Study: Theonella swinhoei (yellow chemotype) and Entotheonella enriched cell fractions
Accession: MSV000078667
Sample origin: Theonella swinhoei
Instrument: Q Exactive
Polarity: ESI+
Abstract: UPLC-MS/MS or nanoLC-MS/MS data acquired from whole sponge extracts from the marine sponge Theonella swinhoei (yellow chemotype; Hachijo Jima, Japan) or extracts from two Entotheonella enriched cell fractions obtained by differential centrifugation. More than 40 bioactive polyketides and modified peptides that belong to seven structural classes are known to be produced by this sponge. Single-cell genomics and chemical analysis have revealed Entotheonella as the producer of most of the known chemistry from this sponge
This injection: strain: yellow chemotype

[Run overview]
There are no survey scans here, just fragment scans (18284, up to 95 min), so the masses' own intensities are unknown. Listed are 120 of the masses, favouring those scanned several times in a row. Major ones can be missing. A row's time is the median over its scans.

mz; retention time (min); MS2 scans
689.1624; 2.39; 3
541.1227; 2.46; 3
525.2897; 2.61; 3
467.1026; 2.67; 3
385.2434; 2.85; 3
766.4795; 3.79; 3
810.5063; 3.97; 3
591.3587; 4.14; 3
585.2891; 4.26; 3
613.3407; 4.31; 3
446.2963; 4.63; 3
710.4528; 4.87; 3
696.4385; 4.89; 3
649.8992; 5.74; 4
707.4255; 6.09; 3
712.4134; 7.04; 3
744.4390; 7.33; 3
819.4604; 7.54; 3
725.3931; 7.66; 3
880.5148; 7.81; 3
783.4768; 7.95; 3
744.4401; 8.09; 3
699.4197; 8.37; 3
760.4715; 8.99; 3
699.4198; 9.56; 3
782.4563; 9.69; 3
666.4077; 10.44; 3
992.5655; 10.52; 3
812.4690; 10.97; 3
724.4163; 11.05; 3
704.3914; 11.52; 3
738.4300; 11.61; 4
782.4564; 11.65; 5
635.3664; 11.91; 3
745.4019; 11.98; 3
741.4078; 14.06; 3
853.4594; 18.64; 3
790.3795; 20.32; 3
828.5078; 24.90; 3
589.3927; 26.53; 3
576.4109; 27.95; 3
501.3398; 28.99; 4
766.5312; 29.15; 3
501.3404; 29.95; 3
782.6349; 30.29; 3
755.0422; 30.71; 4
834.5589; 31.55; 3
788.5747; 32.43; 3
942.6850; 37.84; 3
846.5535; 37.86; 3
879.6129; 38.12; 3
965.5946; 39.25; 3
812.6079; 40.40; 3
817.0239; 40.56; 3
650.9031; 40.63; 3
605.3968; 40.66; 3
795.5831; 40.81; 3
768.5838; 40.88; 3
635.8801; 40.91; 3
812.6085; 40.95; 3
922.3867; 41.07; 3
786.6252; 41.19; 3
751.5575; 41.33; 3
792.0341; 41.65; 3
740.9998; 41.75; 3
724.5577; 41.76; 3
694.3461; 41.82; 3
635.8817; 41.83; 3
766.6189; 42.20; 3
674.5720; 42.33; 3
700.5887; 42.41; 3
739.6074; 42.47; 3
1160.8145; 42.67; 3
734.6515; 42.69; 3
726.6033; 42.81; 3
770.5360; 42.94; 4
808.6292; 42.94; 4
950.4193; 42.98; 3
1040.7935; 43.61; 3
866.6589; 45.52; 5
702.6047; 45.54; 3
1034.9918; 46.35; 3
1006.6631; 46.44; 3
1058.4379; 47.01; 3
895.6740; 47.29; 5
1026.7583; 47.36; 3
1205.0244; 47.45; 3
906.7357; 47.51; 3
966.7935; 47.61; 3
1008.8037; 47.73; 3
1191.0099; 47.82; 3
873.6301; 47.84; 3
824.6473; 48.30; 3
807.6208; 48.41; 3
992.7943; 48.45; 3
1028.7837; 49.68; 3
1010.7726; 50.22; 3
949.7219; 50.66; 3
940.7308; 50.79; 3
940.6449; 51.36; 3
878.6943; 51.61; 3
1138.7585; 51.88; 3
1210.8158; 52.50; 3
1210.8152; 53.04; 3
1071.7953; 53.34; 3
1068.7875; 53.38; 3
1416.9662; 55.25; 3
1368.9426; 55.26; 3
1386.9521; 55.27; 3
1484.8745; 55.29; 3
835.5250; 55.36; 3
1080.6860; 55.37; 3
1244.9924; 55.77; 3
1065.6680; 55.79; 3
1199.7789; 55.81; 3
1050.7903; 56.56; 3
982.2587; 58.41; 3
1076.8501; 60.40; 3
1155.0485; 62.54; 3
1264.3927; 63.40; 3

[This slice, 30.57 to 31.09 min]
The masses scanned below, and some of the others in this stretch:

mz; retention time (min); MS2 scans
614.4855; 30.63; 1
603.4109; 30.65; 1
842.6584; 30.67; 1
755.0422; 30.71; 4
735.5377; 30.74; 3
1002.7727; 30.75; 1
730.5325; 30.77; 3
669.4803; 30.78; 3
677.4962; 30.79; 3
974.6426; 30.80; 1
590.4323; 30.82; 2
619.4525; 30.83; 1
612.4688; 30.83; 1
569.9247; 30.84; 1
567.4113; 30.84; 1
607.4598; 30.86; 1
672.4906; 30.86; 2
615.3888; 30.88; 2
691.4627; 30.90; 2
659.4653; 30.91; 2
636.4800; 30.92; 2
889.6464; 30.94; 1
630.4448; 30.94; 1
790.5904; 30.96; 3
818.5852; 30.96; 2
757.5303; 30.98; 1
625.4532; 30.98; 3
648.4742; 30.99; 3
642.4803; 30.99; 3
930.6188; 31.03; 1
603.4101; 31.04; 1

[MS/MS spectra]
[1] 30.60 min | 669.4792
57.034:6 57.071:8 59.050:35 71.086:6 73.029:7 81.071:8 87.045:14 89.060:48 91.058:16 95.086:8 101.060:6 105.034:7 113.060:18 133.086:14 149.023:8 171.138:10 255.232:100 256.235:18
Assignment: Small ions: 89.060 C4H9O2+, 87.045 C4H7O2+, 81.071 C6H9+, 73.029 C3H5O2+, 71.086 C5H11+, 59.050 C3H7O+, 57.071 C4H9+, 57.034 C3H5O+.

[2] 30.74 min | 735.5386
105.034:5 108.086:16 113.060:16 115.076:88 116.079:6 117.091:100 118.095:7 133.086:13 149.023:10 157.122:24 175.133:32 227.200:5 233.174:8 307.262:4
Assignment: Candidate ion formulas, none certain: C43H75O9+, score 0.18.

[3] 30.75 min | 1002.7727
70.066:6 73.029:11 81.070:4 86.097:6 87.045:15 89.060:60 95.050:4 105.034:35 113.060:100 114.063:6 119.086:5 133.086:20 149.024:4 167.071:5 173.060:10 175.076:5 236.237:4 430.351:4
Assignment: Small ions: 89.060 C4H9O2+, 87.045 C4H7O2+, 86.097 C5H12N+, 73.029 C3H5O2+, 70.066 C4H8N+.

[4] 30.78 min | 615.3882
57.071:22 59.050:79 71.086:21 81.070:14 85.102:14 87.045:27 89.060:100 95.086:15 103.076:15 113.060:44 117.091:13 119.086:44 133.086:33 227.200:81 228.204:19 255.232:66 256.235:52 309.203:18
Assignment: Small ions: 89.060 C4H9O2+, 87.045 C4H7O2+, 85.102 C6H13+, 81.070 C6H9+, 71.086 C5H11+, 59.050 C3H7O+, 57.071 C4H9+. Candidate ion formulas, none certain: C36H55O8+, score 0.26; C34H56NaO8+, score 0.10.

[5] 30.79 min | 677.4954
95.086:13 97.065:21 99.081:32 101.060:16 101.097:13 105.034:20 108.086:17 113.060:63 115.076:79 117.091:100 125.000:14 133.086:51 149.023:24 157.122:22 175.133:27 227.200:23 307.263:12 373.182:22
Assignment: Candidate ion formulas, none certain: C47H65O3+, score 0.13.

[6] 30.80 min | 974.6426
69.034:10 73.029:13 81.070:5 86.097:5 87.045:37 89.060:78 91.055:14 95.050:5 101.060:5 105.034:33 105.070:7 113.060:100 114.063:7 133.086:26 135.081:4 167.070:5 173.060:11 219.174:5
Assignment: Small ions: 89.060 C4H9O2+, 87.045 C4H7O2+, 86.097 C5H12N+, 73.029 C3H5O2+.

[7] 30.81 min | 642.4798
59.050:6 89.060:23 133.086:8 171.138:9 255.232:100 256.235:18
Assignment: Tentatively CCCCCCCCCCCCCC(=O)OCCOCCOCCOCCOCCOCCOCCOCCOCCO or a related isomer (C32H64O11, [M+NH4]+). Estimated probability 0.69. Class: Fatty Acyls.
Fragment ions: 255.232 C16H31O2+; 171.138 C10H19O2+; 89.060 C4H9O2+; 59.050 C3H7O+

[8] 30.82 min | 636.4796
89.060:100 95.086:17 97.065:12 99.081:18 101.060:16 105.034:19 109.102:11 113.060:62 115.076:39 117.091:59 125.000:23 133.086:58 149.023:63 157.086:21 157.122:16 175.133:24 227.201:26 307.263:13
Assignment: Small ions: 89.060 C4H9O2+.

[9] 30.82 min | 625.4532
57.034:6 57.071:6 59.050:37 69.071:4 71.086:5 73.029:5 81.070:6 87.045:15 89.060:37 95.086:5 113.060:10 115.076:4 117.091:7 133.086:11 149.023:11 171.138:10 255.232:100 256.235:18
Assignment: The ion is C32H65O11+. This ion alone may not settle the call. Estimated probability 0.96.
Fragment ions: 255.232 C16H31O2+; 171.138 C10H19O2+; 117.091 C6H13O2+; 115.076 C6H11O2+; 113.060 C6H9O2+; 95.086 C7H11+; 89.060 C4H9O2+; 87.045 C4H7O2+; 81.070 C6H9+; 73.029 C3H5O2+; 71.086 C5H11+; 69.071 C5H9+; 59.050 C3H7O+; 57.071 C4H9+; 57.034 C3H5O+

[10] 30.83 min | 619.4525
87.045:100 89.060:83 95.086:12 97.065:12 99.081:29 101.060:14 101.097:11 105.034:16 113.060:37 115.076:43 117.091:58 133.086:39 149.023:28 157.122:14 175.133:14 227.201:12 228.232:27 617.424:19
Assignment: Small ions: 89.060 C4H9O2+, 87.045 C4H7O2+.

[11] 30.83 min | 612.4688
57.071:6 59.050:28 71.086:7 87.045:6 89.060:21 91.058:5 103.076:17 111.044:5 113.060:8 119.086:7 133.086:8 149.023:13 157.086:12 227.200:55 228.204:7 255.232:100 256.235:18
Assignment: Ion formula probably C31H66NO10+. Estimated probability 0.51.
Fragment ions: 255.232 C16H31O2+; 227.200 C14H27O2+; 157.086 C8H13O3+; 119.086 C9H11+; 113.060 C6H9O2+; 111.044 C6H7O2+; 103.076 C5H11O2+; 89.060 C4H9O2+; 87.045 C4H7O2+; 71.086 C5H11+; 59.050 C3H7O+; 57.071 C4H9+
Possible structures for C31H62O10 [M+NH4]+ (probability): CCCCCCCCCCCCCC(=O)OCCOCCOCCOCCOCCOCCOCCOCCOC (in silico) (0.10); CCCCCCCCCCCC(=O)OCCOCCOCCOCCOCCOCCOCCOCCOC(C)C (0.05); something else (0.85)

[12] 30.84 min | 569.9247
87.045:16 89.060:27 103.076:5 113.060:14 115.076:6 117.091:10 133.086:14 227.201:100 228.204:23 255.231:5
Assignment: Small ions: 89.060 C4H9O2+, 87.045 C4H7O2+.

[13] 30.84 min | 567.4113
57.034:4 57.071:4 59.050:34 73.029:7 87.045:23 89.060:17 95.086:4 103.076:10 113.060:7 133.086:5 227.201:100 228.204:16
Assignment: Small ions: 89.060 C4H9O2+, 87.045 C4H7O2+, 73.029 C3H5O2+, 59.050 C3H7O+. Candidate ion formulas, none certain: C29H59O10+, score 0.16.

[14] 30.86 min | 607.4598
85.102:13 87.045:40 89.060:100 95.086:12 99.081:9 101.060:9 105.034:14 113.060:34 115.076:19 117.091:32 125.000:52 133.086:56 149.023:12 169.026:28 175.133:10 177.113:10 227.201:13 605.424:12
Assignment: Small ions: 89.060 C4H9O2+, 87.045 C4H7O2+, 85.102 C6H13+.

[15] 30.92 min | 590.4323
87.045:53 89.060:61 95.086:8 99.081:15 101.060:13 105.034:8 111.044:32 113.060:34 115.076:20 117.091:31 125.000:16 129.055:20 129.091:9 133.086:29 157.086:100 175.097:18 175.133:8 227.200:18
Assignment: Small ions: 89.060 C4H9O2+, 87.045 C4H7O2+.

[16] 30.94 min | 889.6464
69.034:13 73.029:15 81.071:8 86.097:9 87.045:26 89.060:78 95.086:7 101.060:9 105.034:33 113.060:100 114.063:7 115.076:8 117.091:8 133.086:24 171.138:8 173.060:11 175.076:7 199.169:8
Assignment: Small ions: 89.060 C4H9O2+, 87.045 C4H7O2+, 86.097 C5H12N+, 81.071 C6H9+, 73.029 C3H5O2+.

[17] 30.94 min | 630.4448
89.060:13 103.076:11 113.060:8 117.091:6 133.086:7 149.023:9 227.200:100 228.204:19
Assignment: Small ions: 89.060 C4H9O2+. Candidate ion formulas, none certain: C32H66NNaO7P+, score 0.23.

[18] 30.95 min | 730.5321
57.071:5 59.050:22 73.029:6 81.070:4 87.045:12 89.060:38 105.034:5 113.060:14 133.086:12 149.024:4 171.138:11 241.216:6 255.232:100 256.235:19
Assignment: Ion C36H76NO13+, likely [M+NH4]+ of C36H72O13; structure open. Estimated probability 0.94. Class: Fatty Acyls.
Fragment ions: 255.232 C16H31O2+; 241.216 C15H29O2+; 171.138 C10H19O2+; 113.060 C6H9O2+; 105.034 C7H5O+; 89.060 C4H9O2+; 87.045 C4H7O2+; 81.070 C6H9+; 73.029 C3H5O2+; 59.050 C3H7O+; 57.071 C4H9+
Possible structures for C36H72O13 [M+NH4]+ (probability): CCCCCCCCCCCCCC(=O)OCCOCCOCCOCCOCCOCCOCCOCCOCCOCCOCCO (0.57); something else (0.43)

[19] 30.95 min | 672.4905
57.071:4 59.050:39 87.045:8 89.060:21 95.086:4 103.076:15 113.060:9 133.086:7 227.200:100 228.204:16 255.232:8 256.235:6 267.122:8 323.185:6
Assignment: Tentatively CCCCCCCCCCCC(=O)OCCOCCOCCOCCOCCOCCOCCOCCOCCOCCOC or a related isomer (C33H66O12, [M+NH4]+). Estimated probability 0.52.
Fragment ions: 323.185 C18H27O5+; 267.122 C14H19O5+; 255.232 C16H31O2+; 227.200 C14H27O2+; 113.060 C6H9O2+; 103.076 C5H11O2+; 95.086 C7H11+; 89.060 C4H9O2+; 87.045 C4H7O2+; 59.050 C3H7O+; 57.071 C4H9+
Possible structures for C33H66O12 [M+NH4]+ (probability): CCCCCCCCCCCC(=O)OCCOCCOCCOCCOCCOCCOCCOCCOCCOCCOC (0.41); something else (0.59)

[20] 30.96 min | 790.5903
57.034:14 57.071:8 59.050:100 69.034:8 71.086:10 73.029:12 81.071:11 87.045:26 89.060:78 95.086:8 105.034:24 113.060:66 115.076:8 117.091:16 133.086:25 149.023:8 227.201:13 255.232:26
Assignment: Ion formula probably C39H84NO14+. The call may need more than this one scan. Estimated probability 0.50.
Fragment ions: 255.232 C16H31O2+; 227.201 C14H27O2+; 117.091 C6H13O2+; 115.076 C6H11O2+; 113.060 C6H9O2+; 105.034 C7H5O+; 95.086 C7H11+; 89.060 C4H9O2+; 87.045 C4H7O2+; 81.071 C6H9+; 73.029 C3H5O2+; 71.086 C5H11+; 69.034 C4H5O+; 59.050 C3H7O+; 57.071 C4H9+; 57.034 C3H5O+
Possible structures for C39H80O14 [M+NH4]+ (probability): CCCCCCCCCCCCCOCCOCCOCCOCCOCCOCCOCCOCCOCCOCCOCCOCCOCCO (0.12); something else (0.88)

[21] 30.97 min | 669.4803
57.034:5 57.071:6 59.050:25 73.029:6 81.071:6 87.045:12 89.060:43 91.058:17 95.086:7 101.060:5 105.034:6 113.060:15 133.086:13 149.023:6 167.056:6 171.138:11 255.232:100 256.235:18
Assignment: Small ions: 89.060 C4H9O2+, 87.045 C4H7O2+, 81.071 C6H9+, 73.029 C3H5O2+, 59.050 C3H7O+, 57.071 C4H9+.

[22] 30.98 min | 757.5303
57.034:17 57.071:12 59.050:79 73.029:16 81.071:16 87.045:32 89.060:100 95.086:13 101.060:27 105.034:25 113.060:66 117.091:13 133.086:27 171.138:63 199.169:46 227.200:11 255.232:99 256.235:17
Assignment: Small ions: 89.060 C4H9O2+, 87.045 C4H7O2+, 81.071 C6H9+, 73.029 C3H5O2+, 59.050 C3H7O+, 57.071 C4H9+, 57.034 C3H5O+. Candidate ion formulas, none certain: C38H77O14+, score 0.14.

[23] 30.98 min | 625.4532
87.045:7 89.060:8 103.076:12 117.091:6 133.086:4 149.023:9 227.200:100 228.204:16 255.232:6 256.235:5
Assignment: The ion is C32H65O11+. This ion alone may not settle the call. Estimated probability 0.97.
Fragment ions: 255.232 C16H31O2+; 227.200 C14H27O2+; 117.091 C6H13O2+; 103.076 C5H11O2+; 89.060 C4H9O2+; 87.045 C4H7O2+

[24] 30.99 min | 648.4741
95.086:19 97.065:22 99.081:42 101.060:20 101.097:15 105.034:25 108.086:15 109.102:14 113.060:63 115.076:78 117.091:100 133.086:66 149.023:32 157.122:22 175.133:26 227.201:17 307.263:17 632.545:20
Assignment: Unassigned.

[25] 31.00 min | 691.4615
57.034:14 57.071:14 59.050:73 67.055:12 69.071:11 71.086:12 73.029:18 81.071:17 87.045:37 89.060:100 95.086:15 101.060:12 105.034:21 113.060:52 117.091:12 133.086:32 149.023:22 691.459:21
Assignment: Small ions: 89.060 C4H9O2+, 87.045 C4H7O2+, 81.071 C6H9+, 73.029 C3H5O2+, 71.086 C5H11+, 69.071 C5H9+, 67.055 C5H7+, 59.050 C3H7O+, 57.071 C4H9+, 57.034 C3H5O+. Candidate ion formulas, none certain: C36H67O12+, score 0.14.

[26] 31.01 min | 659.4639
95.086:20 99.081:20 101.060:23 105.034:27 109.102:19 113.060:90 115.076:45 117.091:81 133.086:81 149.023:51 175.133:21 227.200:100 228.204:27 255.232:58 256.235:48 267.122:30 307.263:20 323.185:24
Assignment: Ion formula probably C36H64N2NaO7+. The call may need more than this one scan. Estimated probability 0.59.
Fragment ions: 255.232 C16H31O2+; 227.200 C14H27O2+; 175.133 C9H19O3+; 117.091 C6H13O2+; 115.076 C6H11O2+; 113.060 C6H9O2+; 109.102 C8H13+; 105.034 C7H5O+; 101.060 C5H9O2+; 99.081 C6H11O+; 95.086 C7H11+

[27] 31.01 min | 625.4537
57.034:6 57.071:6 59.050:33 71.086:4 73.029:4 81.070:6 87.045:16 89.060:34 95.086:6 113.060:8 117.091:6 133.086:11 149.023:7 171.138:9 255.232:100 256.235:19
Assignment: The ion is C32H65O11+. This ion alone may not settle the call. Estimated probability 0.96.
Fragment ions: 255.232 C16H31O2+; 171.138 C10H19O2+; 117.091 C6H13O2+; 113.060 C6H9O2+; 95.086 C7H11+; 89.060 C4H9O2+; 87.045 C4H7O2+; 81.070 C6H9+; 73.029 C3H5O2+; 71.086 C5H11+; 59.050 C3H7O+; 57.071 C4H9+; 57.034 C3H5O+

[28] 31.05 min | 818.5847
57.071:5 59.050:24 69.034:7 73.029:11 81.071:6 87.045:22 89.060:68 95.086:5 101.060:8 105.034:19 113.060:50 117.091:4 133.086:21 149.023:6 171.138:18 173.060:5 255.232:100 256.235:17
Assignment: Ion formula probably C40H84NO15+. Estimated probability 0.56.
Fragment ions: 255.232 C16H31O2+; 171.138 C10H19O2+; 117.091 C6H13O2+; 113.060 C6H9O2+; 105.034 C7H5O+; 101.060 C5H9O2+; 95.086 C7H11+; 89.060 C4H9O2+; 87.045 C4H7O2+; 81.071 C6H9+; 73.029 C3H5O2+; 69.034 C4H5O+; 59.050 C3H7O+; 57.071 C4H9+
Possible structures for C40H80O15 [M+NH4]+ (probability): CCCCCCCCCCCCCC(=O)OCCOCCOCCOCCOCCOCCOCCOCCOCCOCCOCCOCCOCCO (0.28); something else (0.72)

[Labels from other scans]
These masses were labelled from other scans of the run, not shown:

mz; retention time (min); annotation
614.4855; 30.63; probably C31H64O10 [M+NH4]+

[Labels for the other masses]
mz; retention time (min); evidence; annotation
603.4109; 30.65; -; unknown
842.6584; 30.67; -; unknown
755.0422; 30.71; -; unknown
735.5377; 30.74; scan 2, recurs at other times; unknown (perhaps background, or a peak's tail)
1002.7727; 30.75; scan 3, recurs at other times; unknown (perhaps background, or a peak's tail)
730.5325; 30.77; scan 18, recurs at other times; probably C36H72O13 [M+NH4]+ (perhaps background, or a peak's tail)
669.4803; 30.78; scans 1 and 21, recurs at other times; unknown (perhaps background, or a peak's tail)
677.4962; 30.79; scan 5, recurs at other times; unknown (perhaps background, or a peak's tail)
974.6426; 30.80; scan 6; unknown
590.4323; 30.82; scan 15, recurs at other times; unknown (perhaps background, or a peak's tail)
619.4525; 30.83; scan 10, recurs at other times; unknown (perhaps background, or a peak's tail)
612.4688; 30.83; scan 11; tentatively C31H66NO10+
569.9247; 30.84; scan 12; unknown
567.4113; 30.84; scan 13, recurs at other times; unknown (perhaps background, or a peak's tail)
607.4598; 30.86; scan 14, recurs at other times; unknown (perhaps background, or a peak's tail)
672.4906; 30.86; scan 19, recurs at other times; tentatively CCCCCCCCCCCC(=O)OCCOCCOCCOCCOCCOCCOCCOCCOCCOCCOC or an isomer, C33H66O12 [M+NH4]+, usually a lab contaminant (perhaps background, or a peak's tail)
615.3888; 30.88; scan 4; unknown
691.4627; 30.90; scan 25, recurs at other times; unknown (perhaps background, or a peak's tail)
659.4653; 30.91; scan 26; tentatively C36H64N2NaO7+
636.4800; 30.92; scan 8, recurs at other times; unknown (perhaps background, or a peak's tail)
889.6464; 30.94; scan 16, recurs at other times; unknown (perhaps background, or a peak's tail)
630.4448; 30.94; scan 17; unknown
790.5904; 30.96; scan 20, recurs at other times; tentatively C39H84NO14+ (perhaps background, or a peak's tail)
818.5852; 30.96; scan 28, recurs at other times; tentatively C40H84NO15+ (perhaps background, or a peak's tail)
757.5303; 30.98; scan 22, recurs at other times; unknown (perhaps background, or a peak's tail)
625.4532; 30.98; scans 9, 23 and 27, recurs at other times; probably C32H65O11+ (perhaps background, or a peak's tail)
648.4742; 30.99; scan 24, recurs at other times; unknown (perhaps background, or a peak's tail)
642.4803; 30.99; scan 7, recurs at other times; tentatively CCCCCCCCCCCCCC(=O)OCCOCCOCCOCCOCCOCCOCCOCCOCCO or an isomer, C32H64O11 [M+NH4]+, usually a lab contaminant (perhaps background, or a peak's tail)
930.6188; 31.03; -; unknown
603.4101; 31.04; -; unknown